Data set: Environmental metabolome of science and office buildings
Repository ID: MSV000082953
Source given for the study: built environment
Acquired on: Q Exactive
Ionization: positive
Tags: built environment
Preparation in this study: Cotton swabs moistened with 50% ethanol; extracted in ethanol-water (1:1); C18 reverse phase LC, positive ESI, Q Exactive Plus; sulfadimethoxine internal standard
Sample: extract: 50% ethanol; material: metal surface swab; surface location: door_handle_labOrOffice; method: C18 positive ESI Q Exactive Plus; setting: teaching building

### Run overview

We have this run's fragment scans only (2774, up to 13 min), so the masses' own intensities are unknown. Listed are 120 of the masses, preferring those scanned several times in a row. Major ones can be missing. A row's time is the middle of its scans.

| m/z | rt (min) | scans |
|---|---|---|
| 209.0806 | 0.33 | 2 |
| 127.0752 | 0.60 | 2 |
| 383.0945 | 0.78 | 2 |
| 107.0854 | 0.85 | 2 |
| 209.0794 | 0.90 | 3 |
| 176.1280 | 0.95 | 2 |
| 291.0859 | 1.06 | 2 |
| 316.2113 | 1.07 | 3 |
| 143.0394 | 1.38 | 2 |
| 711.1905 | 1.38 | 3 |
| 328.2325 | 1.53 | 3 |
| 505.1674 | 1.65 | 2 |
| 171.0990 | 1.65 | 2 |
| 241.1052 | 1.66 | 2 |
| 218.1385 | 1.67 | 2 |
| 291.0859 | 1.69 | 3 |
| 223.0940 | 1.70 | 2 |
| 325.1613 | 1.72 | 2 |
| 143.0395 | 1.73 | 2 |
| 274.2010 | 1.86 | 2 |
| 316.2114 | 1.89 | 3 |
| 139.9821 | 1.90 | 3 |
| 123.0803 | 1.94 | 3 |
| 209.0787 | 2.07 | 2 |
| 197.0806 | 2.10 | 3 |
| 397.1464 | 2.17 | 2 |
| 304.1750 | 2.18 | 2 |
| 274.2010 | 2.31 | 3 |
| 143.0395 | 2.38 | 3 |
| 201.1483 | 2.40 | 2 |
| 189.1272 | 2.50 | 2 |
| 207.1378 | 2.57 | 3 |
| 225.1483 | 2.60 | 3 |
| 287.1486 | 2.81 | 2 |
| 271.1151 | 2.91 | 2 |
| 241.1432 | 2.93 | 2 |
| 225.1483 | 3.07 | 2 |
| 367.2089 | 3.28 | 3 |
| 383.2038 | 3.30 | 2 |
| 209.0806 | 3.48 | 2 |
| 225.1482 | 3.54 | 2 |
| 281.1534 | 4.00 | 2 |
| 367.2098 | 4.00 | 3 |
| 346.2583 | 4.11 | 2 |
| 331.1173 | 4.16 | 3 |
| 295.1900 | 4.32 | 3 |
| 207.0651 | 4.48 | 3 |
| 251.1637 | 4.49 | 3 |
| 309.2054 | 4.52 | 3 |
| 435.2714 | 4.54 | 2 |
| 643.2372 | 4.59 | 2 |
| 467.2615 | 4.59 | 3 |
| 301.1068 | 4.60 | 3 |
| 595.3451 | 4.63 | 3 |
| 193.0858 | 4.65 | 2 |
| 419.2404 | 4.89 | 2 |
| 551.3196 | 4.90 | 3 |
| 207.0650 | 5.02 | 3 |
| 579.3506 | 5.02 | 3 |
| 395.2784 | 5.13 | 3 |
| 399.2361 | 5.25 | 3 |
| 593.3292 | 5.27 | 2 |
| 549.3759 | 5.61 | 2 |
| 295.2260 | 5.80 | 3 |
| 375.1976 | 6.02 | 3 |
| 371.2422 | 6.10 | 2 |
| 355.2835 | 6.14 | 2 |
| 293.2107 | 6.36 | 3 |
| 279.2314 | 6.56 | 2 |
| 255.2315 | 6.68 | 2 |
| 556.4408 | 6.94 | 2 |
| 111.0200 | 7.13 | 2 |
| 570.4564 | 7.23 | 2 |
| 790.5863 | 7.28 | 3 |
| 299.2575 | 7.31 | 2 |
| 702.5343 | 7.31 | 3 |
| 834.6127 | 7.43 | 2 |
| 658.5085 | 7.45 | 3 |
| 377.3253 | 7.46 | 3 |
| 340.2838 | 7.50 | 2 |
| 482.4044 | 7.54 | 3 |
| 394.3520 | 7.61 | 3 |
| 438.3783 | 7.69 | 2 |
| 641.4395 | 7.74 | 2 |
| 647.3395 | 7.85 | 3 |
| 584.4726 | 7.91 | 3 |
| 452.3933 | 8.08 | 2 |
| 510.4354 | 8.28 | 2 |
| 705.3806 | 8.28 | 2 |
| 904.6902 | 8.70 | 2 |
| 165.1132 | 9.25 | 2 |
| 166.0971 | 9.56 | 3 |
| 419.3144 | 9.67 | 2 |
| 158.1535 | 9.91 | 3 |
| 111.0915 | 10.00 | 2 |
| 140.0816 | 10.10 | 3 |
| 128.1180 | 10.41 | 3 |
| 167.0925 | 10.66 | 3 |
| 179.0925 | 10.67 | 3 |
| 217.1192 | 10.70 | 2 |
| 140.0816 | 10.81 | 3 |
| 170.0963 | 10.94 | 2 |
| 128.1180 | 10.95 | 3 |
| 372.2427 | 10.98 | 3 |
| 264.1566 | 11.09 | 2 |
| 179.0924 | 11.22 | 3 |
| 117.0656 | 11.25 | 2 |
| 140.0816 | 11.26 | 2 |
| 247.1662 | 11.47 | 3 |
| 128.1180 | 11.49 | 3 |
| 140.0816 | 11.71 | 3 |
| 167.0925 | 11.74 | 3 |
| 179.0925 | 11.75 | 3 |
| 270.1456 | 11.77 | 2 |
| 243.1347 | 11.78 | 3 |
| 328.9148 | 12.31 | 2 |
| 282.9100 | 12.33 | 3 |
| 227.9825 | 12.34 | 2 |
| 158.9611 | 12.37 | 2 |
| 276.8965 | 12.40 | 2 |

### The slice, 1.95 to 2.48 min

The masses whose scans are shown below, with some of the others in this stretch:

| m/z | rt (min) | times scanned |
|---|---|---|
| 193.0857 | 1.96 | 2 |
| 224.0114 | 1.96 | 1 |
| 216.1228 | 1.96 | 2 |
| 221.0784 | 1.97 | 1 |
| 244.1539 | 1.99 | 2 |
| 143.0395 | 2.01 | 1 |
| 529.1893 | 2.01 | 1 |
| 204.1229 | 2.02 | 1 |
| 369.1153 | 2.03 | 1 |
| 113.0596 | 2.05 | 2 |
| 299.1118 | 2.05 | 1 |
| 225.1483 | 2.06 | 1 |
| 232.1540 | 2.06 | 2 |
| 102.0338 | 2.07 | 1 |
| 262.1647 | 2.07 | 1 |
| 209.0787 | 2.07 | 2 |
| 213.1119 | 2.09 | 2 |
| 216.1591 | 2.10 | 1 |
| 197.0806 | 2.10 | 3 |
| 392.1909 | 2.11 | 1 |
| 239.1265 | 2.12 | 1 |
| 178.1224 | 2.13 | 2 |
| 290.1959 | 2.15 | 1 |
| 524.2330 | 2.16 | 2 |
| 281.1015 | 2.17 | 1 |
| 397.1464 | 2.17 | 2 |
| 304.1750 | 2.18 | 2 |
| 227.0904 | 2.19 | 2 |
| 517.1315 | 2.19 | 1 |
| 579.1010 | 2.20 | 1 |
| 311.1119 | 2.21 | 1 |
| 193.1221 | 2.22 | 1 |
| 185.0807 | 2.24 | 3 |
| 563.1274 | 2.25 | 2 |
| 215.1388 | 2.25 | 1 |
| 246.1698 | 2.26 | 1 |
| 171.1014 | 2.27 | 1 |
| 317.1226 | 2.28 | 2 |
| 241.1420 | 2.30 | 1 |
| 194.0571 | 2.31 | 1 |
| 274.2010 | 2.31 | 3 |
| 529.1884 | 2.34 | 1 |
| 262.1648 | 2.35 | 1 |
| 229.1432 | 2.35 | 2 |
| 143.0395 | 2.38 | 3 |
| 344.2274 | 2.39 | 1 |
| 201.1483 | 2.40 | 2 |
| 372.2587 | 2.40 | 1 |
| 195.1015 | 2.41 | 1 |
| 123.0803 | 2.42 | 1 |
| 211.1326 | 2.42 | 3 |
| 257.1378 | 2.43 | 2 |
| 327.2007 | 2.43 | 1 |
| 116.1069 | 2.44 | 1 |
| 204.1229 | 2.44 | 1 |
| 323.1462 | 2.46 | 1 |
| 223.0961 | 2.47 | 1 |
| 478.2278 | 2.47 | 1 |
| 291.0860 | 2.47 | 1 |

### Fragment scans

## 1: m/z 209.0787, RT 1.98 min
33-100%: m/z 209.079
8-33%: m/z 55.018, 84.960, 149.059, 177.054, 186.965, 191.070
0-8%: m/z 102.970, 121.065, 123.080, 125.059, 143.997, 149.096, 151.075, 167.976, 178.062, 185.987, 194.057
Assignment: Low-mass fragments fit 125.059 C7H9O2+, 123.080 C8H11O+, 55.018 C3H3O+.

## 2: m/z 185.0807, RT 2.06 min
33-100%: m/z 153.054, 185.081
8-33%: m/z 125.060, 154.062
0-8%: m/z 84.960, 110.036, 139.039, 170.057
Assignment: Neutral formula C9H12O4 ([M+H]+); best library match 3,4,5-Trimethoxyphenol, SMILES COc1cc(O)cc(OC)c1OC. Belongs to Benzenoids / Phenols.
Peak formulas, by exact mass:
- 125.060: C7H9O2+ (loss of C2H4O2)
- 139.039: C7H7O3+ (loss of C2H6O)
- 153.054: C8H9O3+ (loss of CH4O)
- 154.062: C8H10O3+•
- 185.081: precursor

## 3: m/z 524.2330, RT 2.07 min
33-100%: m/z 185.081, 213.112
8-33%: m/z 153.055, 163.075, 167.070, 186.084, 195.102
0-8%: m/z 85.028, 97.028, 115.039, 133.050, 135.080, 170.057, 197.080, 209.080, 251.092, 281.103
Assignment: Likely formula C22H34O13 ([M+NH4]+, ion C22H38NO13+).
Peak formulas, by exact mass:
- 85.028: C4H5O2+
- 153.055: C8H9O3+
- 163.075: C10H11O2+
- 167.070: C9H11O3+
- 185.081: C9H13O4+
- 195.102: C11H15O3+
- 213.112: C11H17O4+

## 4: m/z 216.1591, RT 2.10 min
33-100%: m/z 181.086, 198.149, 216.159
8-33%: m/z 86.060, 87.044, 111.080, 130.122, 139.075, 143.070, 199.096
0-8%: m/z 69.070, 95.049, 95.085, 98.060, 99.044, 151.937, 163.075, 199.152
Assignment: Likely formula C11H21NO3 ([M+H]+, ion C11H22NO3+).
Peak formulas, by exact mass:
- 69.070: C5H9+
- 86.060: C4H8NO+
- 87.044: C4H7O2+
- 95.049: C6H7O+
- 95.085: C7H11+
- 98.060: C5H8NO+
- 99.044: C5H7O2+
- 111.080: C7H11O+
- 130.122: C7H16NO+ (loss of C4H6O2)
- 139.075: C8H11O2+
- 143.070: C7H11O3+ (loss of C4H11N)
- 198.149: C11H20NO2+ (loss of H2O)
- 216.159: precursor

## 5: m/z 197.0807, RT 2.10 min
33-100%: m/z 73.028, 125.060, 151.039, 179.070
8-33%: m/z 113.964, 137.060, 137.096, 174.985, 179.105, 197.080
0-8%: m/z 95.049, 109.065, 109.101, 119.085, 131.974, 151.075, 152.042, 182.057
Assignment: Composition C10H13O4+; not identified further. Likely class: Organooxygen compounds.
Peak formulas, by exact mass:
- 73.028: C3H5O2+
- 95.049: C6H7O+
- 109.065: C7H9O+ (loss of C3H4O3)
- 109.101: C8H13+ (loss of C2O4)
- 119.085: C9H11+ (loss of CH2O4)
- 125.060: C7H9O2+ (loss of C3H4O2)
- 137.060: C8H9O2+ (loss of C2H4O2)
- 151.039: C8H7O3+ (loss of C2H6O)
- 151.075: C9H11O2+ (loss of CH2O2)
- 179.070: C10H11O3+ (loss of H2O)
- 197.080: precursor

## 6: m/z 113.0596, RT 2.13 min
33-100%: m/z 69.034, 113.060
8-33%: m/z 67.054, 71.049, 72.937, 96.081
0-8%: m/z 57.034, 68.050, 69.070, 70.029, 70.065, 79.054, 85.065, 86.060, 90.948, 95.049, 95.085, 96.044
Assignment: Composition C6H9O2+; not identified further. May be an in-source fragment.
Peak formulas, by exact mass:
- 57.034: C3H5O+ (loss of C3H4O)
- 67.054: C5H7+ (loss of CH2O2)
- 69.034: C4H5O+ (loss of C2H4O)
- 69.070: C5H9+ (loss of CO2)
- 71.049: C4H7O+ (loss of C2H2O)
- 85.065: C5H9O+ (loss of CO)
- 95.049: C6H7O+ (loss of H2O)
- 113.060: precursor

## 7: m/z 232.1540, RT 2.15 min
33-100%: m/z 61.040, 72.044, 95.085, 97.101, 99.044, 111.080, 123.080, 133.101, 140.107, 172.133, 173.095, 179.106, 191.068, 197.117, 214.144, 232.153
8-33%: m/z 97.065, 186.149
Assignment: Composition C11H22NO4+; not identified further.
Peak formulas, by exact mass:
- 95.085: C7H11+
- 97.065: C6H9O+
- 97.101: C7H13+
- 99.044: C5H7O2+
- 111.080: C7H11O+
- 123.080: C8H11O+
- 133.101: C10H13+
- 172.133: C9H18NO2+ (loss of C2H4O2)
- 179.106: C11H15O2+ (loss of 2 H2O + NH3)
- 186.149: C10H20NO2+ (loss of CH2O2)
- 197.117: C11H17O3+ (loss of H2O + NH3)
- 214.144: C11H20NO3+ (loss of H2O)
- 232.153: precursor

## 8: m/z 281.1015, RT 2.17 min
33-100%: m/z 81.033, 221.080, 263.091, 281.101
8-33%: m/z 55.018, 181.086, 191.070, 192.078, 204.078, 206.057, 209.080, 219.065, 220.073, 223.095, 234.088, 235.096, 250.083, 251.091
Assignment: Composition C14H17O6+; not identified further.
Peak formulas, by exact mass:
- 55.018: C3H3O+
- 81.033: C5H5O+
- 181.086: C10H13O3+
- 191.070: C11H11O3+ (loss of C3H6O3)
- 192.078: C11H12O3+•
- 204.078: C12H12O3+•
- 206.057: C11H10O4+•
- 209.080: C11H13O4+ (loss of C3H4O2)
- 219.065: C12H11O4+ (loss of C2H6O2)
- 220.073: C12H12O4+•
- 221.080: C12H13O4+ (loss of C2H4O2)
- 234.088: C13H14O4+•
- 235.096: C13H15O4+ (loss of CH2O2)
- 251.091: C13H15O5+ (loss of CH2O)
- 263.091: C14H15O5+ (loss of H2O)
- 281.101: precursor

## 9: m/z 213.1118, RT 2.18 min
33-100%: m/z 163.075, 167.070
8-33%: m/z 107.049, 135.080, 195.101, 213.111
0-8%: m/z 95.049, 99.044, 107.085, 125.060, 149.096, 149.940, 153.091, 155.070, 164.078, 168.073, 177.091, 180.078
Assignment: Composition C11H17O4+; not identified further. Likely class: Phenols.
Peak formulas, by exact mass:
- 99.044: C5H7O2+
- 107.049: C7H7O+
- 135.080: C9H11O+ (loss of C2H6O3)
- 153.091: C9H13O2+ (loss of C2H4O2)
- 163.075: C10H11O2+
- 167.070: C9H11O3+ (loss of C2H6O)
- 195.101: C11H15O3+ (loss of H2O)
- 213.111: precursor

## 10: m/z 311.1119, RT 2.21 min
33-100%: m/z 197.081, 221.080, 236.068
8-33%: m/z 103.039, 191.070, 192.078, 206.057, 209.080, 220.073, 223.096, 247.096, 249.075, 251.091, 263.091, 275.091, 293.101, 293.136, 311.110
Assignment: Composition C15H19O7+; not identified further.
Peak formulas, by exact mass:
- 103.039: C4H7O3+
- 191.070: C11H11O3+
- 192.078: C11H12O3+•
- 197.081: C10H13O4+
- 206.057: C11H10O4+•
- 209.080: C11H13O4+
- 221.080: C12H13O4+ (loss of C3H6O3)
- 223.096: C12H15O4+ (loss of C3H4O3)
- 236.068: C12H12O5+•
- 247.096: C14H15O4+ (loss of CH2O2 + H2O)
- 249.075: C13H13O5+ (loss of C2H6O2)
- 251.091: C13H15O5+ (loss of C2H4O2)
- 263.091: C14H15O5+ (loss of CH4O2)
- 275.091: C15H15O5+ (loss of 2 H2O)
- 293.101: C15H17O6+ (loss of H2O)
- 311.110: precursor

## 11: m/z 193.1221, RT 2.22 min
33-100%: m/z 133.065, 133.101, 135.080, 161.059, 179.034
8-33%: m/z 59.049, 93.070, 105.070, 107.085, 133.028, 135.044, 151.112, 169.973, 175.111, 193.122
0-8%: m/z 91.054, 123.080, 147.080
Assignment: Composition C12H17O2+; not identified further.
Peak formulas, by exact mass:
- 59.049: C3H7O+
- 91.054: C7H7+
- 93.070: C7H9+
- 105.070: C8H9+ (loss of C4H8O2)
- 107.085: C8H11+ (loss of C4H6O2)
- 123.080: C8H11O+ (loss of C4H6O)
- 133.065: C9H9O+ (loss of C3H8O)
- 133.101: C10H13+ (loss of C2H4O2)
- 135.044: C8H7O2+ (loss of C4H10)
- 135.080: C9H11O+ (loss of C3H6O)
- 147.080: C10H11O+ (loss of C2H6O)
- 151.112: C10H15O+ (loss of C2H2O)
- 175.111: C12H15O+ (loss of H2O)
- 193.122: precursor

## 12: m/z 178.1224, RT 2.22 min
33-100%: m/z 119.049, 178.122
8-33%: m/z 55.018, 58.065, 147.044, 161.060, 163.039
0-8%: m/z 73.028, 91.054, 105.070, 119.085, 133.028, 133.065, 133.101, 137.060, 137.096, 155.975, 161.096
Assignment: Composition C11H16NO+; not identified further.
Peak formulas, by exact mass:
- 55.018: C3H3O+
- 58.065: C3H8N+
- 91.054: C7H7+ (loss of C4H9NO)
- 105.070: C8H9+ (loss of C3H7NO)
- 119.049: C8H7O+ (loss of C3H9N)
- 119.085: C9H11+ (loss of C2H5NO)
- 133.065: C9H9O+ (loss of C2H7N)
- 133.101: C10H13+ (loss of CH3NO)
- 137.096: C9H13O+ (loss of C2H3N)
- 161.096: C11H13O+ (loss of NH3)
- 178.122: precursor
Chance of each structure for C11H16NO [M]+:
- trimethyl(phenacyl)azanium, C[N+](C)(C)CC(=O)c1ccccc1: 33%
- not listed: 67%

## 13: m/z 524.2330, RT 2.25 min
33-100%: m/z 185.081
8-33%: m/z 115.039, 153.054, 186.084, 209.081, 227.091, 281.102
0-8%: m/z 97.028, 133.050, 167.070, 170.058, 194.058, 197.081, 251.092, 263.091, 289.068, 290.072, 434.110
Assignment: Likely formula C22H34O13 ([M+NH4]+, ion C22H38NO13+). Likely class: Organooxygen compounds.
Peak formulas, by exact mass:
- 115.039: C5H7O3+
- 133.050: C5H9O4+
- 153.054: C8H9O3+
- 167.070: C9H11O3+
- 185.081: C9H13O4+
- 197.081: C10H13O4+
- 209.081: C11H13O4+
- 227.091: C11H15O5+
- 281.102: C14H17O6+
- 290.072: C7H16NO11+

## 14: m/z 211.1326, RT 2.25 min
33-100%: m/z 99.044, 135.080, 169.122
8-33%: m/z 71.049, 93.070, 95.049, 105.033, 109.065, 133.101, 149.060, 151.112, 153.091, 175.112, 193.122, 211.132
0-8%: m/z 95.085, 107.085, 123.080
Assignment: Composition C12H19O3+; not identified further.
Peak formulas, by exact mass:
- 71.049: C4H7O+
- 93.070: C7H9+
- 95.049: C6H7O+
- 95.085: C7H11+
- 99.044: C5H7O2+
- 105.033: C7H5O+
- 107.085: C8H11+
- 109.065: C7H9O+
- 123.080: C8H11O+ (loss of C4H8O2)
- 133.101: C10H13+ (loss of C2H6O3)
- 135.080: C9H11O+ (loss of C3H8O2)
- 149.060: C9H9O2+
- 151.112: C10H15O+ (loss of C2H4O2)
- 153.091: C9H13O2+ (loss of C3H6O)
- 169.122: C10H17O2+ (loss of C2H2O)
- 175.112: C12H15O+ (loss of 2 H2O)
- 193.122: C12H17O2+ (loss of H2O)
- 211.132: precursor

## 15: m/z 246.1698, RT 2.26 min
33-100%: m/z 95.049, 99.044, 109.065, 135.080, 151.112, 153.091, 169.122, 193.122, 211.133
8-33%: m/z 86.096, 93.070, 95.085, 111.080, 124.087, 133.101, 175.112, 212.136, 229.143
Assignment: Composition C12H24NO4+; not identified further.
Peak formulas, by exact mass:
- 93.070: C7H9+
- 95.049: C6H7O+
- 95.085: C7H11+
- 99.044: C5H7O2+
- 109.065: C7H9O+
- 111.080: C7H11O+
- 133.101: C10H13+
- 135.080: C9H11O+
- 151.112: C10H15O+
- 153.091: C9H13O2+
- 169.122: C10H17O2+ (loss of C2H7NO2)
- 175.112: C12H15O+
- 193.122: C12H17O2+ (loss of 2 H2O + NH3)
- 211.133: C12H19O3+ (loss of H2O + NH3)
- 229.143: C12H21O4+ (loss of NH3)

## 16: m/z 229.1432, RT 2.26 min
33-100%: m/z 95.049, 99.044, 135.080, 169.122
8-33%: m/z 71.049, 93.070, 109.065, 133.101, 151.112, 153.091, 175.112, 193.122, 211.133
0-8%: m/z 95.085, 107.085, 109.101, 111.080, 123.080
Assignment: Likely formula C12H20O4 ([M+H]+, ion C12H21O4+).
Peak formulas, by exact mass:
- 71.049: C4H7O+
- 93.070: C7H9+
- 95.049: C6H7O+
- 95.085: C7H11+
- 99.044: C5H7O2+
- 107.085: C8H11+
- 109.065: C7H9O+
- 109.101: C8H13+
- 111.080: C7H11O+
- 123.080: C8H11O+
- 133.101: C10H13+
- 135.080: C9H11O+
- 151.112: C10H15O+ (loss of C2H6O3)
- 153.091: C9H13O2+ (loss of C3H8O2)
- 169.122: C10H17O2+ (loss of C2H4O2)
- 175.112: C12H15O+ (loss of 3 H2O)
- 193.122: C12H17O2+ (loss of 2 H2O)
- 211.133: C12H19O3+ (loss of H2O)

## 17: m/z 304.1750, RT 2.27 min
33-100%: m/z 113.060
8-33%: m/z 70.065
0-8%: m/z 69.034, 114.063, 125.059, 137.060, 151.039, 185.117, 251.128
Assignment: Likely formula C14H22O6 ([M+NH4]+, ion C14H26NO6+).
Peak formulas, by exact mass:
- 69.034: C4H5O+
- 113.060: C6H9O2+
- 137.060: C8H9O2+
Chance of each structure for C14H22O6 [M+NH4]+:
- C=C(C)C(=O)OCCOCCOCCOC(=O)C(=C)C: 45%
- 9,10-dihydro-(6R,11R,12R,14R)-colletodiol, CC1CC(O)C(O)CCC(=O)OC(C)CC=CC(=O)O1: 4%
- 8-[2-(2-methylprop-2-enoyloxy)ethoxy]-8-oxooctanoic acid, C=C(C)C(=O)OCCOC(=O)CCCCCCC(=O)O: 4%
- not listed: 47%

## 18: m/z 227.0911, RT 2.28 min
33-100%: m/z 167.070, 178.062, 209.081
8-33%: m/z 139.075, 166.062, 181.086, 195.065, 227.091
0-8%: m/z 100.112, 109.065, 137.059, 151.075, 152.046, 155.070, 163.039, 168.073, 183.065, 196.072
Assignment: Composition C11H15O5+; not identified further. May be an in-source fragment.
Peak formulas, by exact mass:
- 109.065: C7H9O+
- 137.059: C8H9O2+ (loss of C3H6O3)
- 139.075: C8H11O2+ (loss of C3H4O3)
- 151.075: C9H11O2+ (loss of C2H4O3)
- 155.070: C8H11O3+ (loss of C3H4O2)
- 163.039: C9H7O3+
- 166.062: C9H10O3+•
- 167.070: C9H11O3+ (loss of C2H4O2)
- 178.062: C10H10O3+•
- 181.086: C10H13O3+ (loss of CH2O2)
- 183.065: C9H11O4+ (loss of C2H4O)
- 195.065: C10H11O4+ (loss of CH4O)
- 209.081: C11H13O4+ (loss of H2O)
- 227.091: precursor

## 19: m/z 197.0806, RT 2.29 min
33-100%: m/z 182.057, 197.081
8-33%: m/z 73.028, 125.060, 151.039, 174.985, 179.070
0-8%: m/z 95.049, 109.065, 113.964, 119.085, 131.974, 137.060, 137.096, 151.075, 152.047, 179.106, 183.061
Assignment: Composition C10H13O4+; not identified further.
Peak formulas, by exact mass:
- 73.028: C3H5O2+
- 95.049: C6H7O+
- 109.065: C7H9O+ (loss of C3H4O3)
- 125.060: C7H9O2+ (loss of C3H4O2)
- 137.060: C8H9O2+ (loss of C2H4O2)
- 151.039: C8H7O3+ (loss of C2H6O)
- 151.075: C9H11O2+ (loss of CH2O2)
- 179.070: C10H11O3+ (loss of H2O)
- 182.057: C9H10O4+•
- 197.081: precursor

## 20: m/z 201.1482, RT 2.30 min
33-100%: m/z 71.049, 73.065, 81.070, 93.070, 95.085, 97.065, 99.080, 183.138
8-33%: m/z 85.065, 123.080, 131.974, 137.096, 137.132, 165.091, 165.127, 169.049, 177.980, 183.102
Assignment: Composition C11H21O3+; not identified further.
Peak formulas, by exact mass:
- 71.049: C4H7O+
- 73.065: C4H9O+
- 81.070: C6H9+
- 85.065: C5H9O+
- 93.070: C7H9+
- 95.085: C7H11+
- 97.065: C6H9O+
- 99.080: C6H11O+
- 123.080: C8H11O+
- 137.096: C9H13O+
- 137.132: C10H17+ (loss of CH2O2 + H2O)
- 165.127: C11H17O+ (loss of 2 H2O)
- 183.138: C11H19O2+ (loss of H2O)

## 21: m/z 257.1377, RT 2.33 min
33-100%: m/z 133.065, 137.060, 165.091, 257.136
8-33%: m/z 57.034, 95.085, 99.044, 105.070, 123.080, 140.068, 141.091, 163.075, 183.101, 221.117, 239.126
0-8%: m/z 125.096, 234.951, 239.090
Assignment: Ion formula probably C13H21O5+.
Peak formulas, by exact mass:
- 57.034: C3H5O+
- 95.085: C7H11+
- 99.044: C5H7O2+
- 105.070: C8H9+
- 123.080: C8H11O+
- 125.096: C8H13O+
- 133.065: C9H9O+
- 137.060: C8H9O2+
- 141.091: C8H13O2+
- 163.075: C10H11O2+
- 165.091: C10H13O2+ (loss of C3H8O3)
- 183.101: C10H15O3+ (loss of C3H6O2)
- 221.117: C13H17O3+ (loss of 2 H2O)
- 257.136: precursor
Chance of each structure for C13H20O5 [M+H]+:
- 2-[4-(3-Hydroxypropyl)-2-methoxyphenoxy]-1,3-propanediol, COc1cc(CCCO)ccc1OC(CO)CO: 42%
- not listed: 58%

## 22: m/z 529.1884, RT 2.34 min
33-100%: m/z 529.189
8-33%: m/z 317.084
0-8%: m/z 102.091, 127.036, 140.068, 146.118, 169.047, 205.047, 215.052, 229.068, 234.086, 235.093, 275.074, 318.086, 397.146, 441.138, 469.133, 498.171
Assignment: Likely formula C22H34O13 ([M+Na]+, ion C22H34NaO13+).
Peak formulas, by exact mass:
- 127.036: C4H8NaO3+
- 205.047: C9H10NaO4+
- 229.068: C8H14NaO6+
- 234.086: C11H15NaO4+•
- 235.093: C11H16NaO4+
- 317.084: C11H18NaO9+
- 397.146: C17H26NaO9+
- 441.138: C20H25O11+
- 529.189: precursor

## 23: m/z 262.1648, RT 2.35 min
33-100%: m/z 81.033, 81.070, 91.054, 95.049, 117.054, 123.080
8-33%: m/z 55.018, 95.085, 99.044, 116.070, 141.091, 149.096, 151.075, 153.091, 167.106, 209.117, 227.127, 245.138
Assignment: Composition C12H24NO5+; not identified further.
Peak formulas, by exact mass:
- 55.018: C3H3O+
- 81.033: C5H5O+
- 81.070: C6H9+
- 91.054: C7H7+
- 95.049: C6H7O+
- 95.085: C7H11+
- 99.044: C5H7O2+
- 117.054: C5H9O3+
- 123.080: C8H11O+
- 141.091: C8H13O2+
- 149.096: C10H13O+
- 151.075: C9H11O2+
- 153.091: C9H13O2+
- 167.106: C10H15O2+
- 209.117: C12H17O3+ (loss of 2 H2O + NH3)
- 227.127: C12H19O4+ (loss of H2O + NH3)
- 245.138: C12H21O5+ (loss of NH3)

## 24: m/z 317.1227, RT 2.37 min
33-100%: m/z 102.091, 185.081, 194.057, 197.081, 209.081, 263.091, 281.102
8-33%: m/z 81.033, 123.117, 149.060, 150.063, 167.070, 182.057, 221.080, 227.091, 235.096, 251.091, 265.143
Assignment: Likely formula C14H20O8 ([M+H]+, ion C14H21O8+).
Peak formulas, by exact mass:
- 81.033: C5H5O+
- 123.117: C9H15+
- 149.060: C9H9O2+
- 167.070: C9H11O3+
- 182.057: C9H10O4+•
- 185.081: C9H13O4+
- 194.057: C10H10O4+•
- 197.081: C10H13O4+
- 209.081: C11H13O4+
- 221.080: C12H13O4+
- 227.091: C11H15O5+ (loss of C3H6O3)
- 235.096: C13H15O4+
- 251.091: C13H15O5+
- 263.091: C14H15O5+ (loss of 3 H2O)
- 281.102: C14H17O6+ (loss of 2 H2O)

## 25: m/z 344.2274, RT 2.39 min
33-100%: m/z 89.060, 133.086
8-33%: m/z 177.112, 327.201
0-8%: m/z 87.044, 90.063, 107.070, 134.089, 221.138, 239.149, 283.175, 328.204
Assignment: C14H30O8, seen as [M+NH4]+; assigned to heptaethylene glycol, OCCOCCOCCOCCOCCOCCOCCO. Likely class: Organooxygen compounds.
Peak formulas, by exact mass:
- 89.060: C4H9O2+
- 133.086: C6H13O3+
- 177.112: C8H17O4+
- 327.201: C14H31O8+ (loss of NH3)
Chance of each structure for C14H30O8 [M+NH4]+:
- heptaethylene glycol, OCCOCCOCCOCCOCCOCCOCCO: 96%
- not listed: 4%

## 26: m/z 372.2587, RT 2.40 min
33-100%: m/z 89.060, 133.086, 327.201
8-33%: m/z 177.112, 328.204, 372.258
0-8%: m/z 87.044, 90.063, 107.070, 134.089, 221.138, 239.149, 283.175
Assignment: Likely formula C16H34O8 ([M+NH4]+, ion C16H38NO8+). Likely class: Organooxygen compounds.
Peak formulas, by exact mass:
- 89.060: C4H9O2+
- 133.086: C6H13O3+
- 177.112: C8H17O4+
- 239.149: C10H23O6+
- 283.175: C12H27O7+ (loss of C4H11NO)
- 327.201: C14H31O8+ (loss of C2H7N)
- 372.258: precursor
Chance of each structure for C16H34O8 [M+NH4]+:
- CCOCCOCCOCCOCCOCCOCCOCCO: 20%
- not listed: 80%

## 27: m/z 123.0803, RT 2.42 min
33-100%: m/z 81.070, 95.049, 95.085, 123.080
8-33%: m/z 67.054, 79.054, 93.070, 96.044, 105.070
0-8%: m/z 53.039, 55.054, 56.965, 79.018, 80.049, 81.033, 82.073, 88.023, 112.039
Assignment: Composition C8H11O+; not identified further.
Peak formulas, by exact mass:
- 53.039: C4H5+ (loss of C4H6O)
- 55.054: C4H7+ (loss of C4H4O)
- 67.054: C5H7+ (loss of C3H4O)
- 79.018: C5H3O+ (loss of C3H8)
- 79.054: C6H7+ (loss of C2H4O)
- 81.033: C5H5O+ (loss of C3H6)
- 81.070: C6H9+ (loss of C2H2O)
- 93.070: C7H9+ (loss of CH2O)
- 95.049: C6H7O+ (loss of C2H4)
- 95.085: C7H11+ (loss of CO)
- 105.070: C8H9+ (loss of H2O)
- 123.080: precursor

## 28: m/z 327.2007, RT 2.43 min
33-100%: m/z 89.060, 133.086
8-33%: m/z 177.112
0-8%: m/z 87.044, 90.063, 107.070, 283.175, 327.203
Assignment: Comes out with scan 25, and together they fit one molecule, C14H30O8, as [M+NH4]+ there and [M+H]+ here. The ion is then C14H31O8+.
Peak formulas, by exact mass:
- 89.060: C4H9O2+
- 133.086: C6H13O3+
- 177.112: C8H17O4+
- 327.203: precursor

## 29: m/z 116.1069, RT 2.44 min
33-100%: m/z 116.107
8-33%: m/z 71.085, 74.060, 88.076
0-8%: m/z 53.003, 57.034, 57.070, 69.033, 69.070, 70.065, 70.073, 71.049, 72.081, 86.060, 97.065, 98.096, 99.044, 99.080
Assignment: Composition C6H14NO+; not identified further. Likely class: Fatty Acyls.
Peak formulas, by exact mass:
- 57.034: C3H5O+ (loss of C3H9N)
- 57.070: C4H9+ (loss of C2H5NO)
- 69.070: C5H9+ (loss of CH5NO)
- 70.065: C4H8N+ (loss of C2H6O)
- 71.049: C4H7O+ (loss of C2H7N)
- 71.085: C5H11+ (loss of CH3NO)
- 74.060: C3H8NO+ (loss of C3H6)
- 86.060: C4H8NO+ (loss of C2H6)
- 88.076: C4H10NO+ (loss of C2H4)
- 98.096: C6H12N+ (loss of H2O)
- 99.080: C6H11O+ (loss of NH3)
- 116.107: precursor

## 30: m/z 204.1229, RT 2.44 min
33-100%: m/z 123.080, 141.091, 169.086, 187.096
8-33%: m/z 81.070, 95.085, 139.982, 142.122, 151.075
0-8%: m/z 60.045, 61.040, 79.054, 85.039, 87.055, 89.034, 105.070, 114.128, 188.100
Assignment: Composition C9H18NO4+; not identified further.
Peak formulas, by exact mass:
- 79.054: C6H7+
- 81.070: C6H9+
- 95.085: C7H11+
- 105.070: C8H9+
- 123.080: C8H11O+
- 141.091: C8H13O2+ (loss of CH5NO2)
- 151.075: C9H11O2+ (loss of 2 H2O + NH3)
- 169.086: C9H13O3+ (loss of H2O + NH3)
- 187.096: C9H15O4+ (loss of NH3)

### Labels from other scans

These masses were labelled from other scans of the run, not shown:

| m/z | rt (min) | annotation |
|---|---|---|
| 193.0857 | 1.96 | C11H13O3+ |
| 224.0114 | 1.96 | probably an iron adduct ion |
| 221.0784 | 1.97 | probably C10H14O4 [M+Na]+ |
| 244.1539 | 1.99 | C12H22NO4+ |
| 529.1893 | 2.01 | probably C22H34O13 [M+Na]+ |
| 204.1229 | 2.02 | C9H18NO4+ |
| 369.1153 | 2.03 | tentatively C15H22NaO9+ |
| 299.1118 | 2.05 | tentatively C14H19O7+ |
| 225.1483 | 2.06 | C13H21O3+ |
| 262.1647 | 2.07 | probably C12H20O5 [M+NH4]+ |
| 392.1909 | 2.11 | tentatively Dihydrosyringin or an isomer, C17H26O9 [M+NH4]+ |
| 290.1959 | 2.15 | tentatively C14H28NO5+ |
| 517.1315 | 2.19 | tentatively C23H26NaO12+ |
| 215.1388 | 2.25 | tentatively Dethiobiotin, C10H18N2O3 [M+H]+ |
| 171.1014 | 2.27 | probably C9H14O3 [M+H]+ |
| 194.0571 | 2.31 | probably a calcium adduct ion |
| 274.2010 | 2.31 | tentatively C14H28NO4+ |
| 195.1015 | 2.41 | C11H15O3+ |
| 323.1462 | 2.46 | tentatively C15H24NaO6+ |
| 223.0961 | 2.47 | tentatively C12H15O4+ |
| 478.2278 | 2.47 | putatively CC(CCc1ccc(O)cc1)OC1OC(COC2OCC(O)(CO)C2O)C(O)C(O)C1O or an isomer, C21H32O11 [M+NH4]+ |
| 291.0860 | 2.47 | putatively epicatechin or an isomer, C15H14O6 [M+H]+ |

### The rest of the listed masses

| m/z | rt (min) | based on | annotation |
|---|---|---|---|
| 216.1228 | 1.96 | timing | probably [M+NH4]+ of the molecule that gives 221.0784 (C10H14O4) |
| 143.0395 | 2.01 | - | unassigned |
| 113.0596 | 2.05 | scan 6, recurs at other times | C6H9O2+ (perhaps background, or a peak's tail) |
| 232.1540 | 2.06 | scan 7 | C11H22NO4+ |
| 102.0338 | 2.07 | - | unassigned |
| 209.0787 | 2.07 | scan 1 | unassigned |
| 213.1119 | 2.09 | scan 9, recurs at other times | C11H17O4+ (perhaps background, or a peak's tail) |
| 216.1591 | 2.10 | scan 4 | probably C11H21NO3 [M+H]+ |
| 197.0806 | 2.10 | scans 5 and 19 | C10H13O4+ |
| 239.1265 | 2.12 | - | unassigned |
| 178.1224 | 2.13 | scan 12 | C11H16NO+ |
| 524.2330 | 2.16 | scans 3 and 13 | probably C22H34O13 [M+NH4]+ |
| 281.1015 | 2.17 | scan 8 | C14H17O6+ |
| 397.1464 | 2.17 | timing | probably [M+Na]+ of the molecule that gives 392.1909 (tentatively Dihydrosyringin or an isomer) |
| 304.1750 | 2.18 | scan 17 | probably C14H22O6 [M+NH4]+ |
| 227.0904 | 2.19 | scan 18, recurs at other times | C11H15O5+ (perhaps background, or a peak's tail) |
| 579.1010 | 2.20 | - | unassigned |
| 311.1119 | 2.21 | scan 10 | C15H19O7+ |
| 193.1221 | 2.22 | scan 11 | C12H17O2+ |
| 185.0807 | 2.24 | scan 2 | putatively 3,4,5-Trimethoxyphenol, C9H12O4 [M+H]+ |
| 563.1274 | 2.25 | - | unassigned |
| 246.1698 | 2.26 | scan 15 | C12H24NO4+ |
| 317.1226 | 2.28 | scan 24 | probably C14H20O8 [M+H]+ |
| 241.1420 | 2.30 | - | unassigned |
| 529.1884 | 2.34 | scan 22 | probably C22H34O13 [M+Na]+ |
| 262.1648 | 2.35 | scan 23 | C12H24NO5+ |
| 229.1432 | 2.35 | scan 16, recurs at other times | probably C12H20O4 [M+H]+ (perhaps background, or a peak's tail) |
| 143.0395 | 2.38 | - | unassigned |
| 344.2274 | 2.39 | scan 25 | heptaethylene glycol, C14H30O8 [M+NH4]+, usually a lab contaminant |
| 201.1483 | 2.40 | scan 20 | C11H21O3+ |
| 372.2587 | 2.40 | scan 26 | probably C16H34O8 [M+NH4]+, in a PEG-type series, so probably a contaminant |
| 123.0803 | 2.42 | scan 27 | C8H11O+ |
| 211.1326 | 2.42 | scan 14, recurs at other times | C12H19O3+ (perhaps background, or a peak's tail) |
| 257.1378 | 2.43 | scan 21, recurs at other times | tentatively C13H21O5+ (perhaps background, or a peak's tail) |
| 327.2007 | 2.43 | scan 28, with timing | probably [M+H]+ of the molecule that gives 344.2274 (heptaethylene glycol), usually a lab contaminant |
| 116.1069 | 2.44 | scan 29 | C6H14NO+ |
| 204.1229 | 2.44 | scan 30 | C9H18NO4+ |

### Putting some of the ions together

- At 1.97 min, 2 masses probably come from one molecule, C10H14O4: 221.0784 [M+Na]+ and 216.1228 [M+NH4]+.
- At 2.11 min, 2 masses probably come from one molecule, tentatively Dihydrosyringin or an isomer (C17H26O9): 392.1909 [M+NH4]+ and 397.1464 [M+Na]+.
- At 2.39 min, 2 masses probably come from one molecule, heptaethylene glycol (C14H30O8), usually a lab contaminant: 344.2274 [M+NH4]+ and 327.2007 [M+H]+.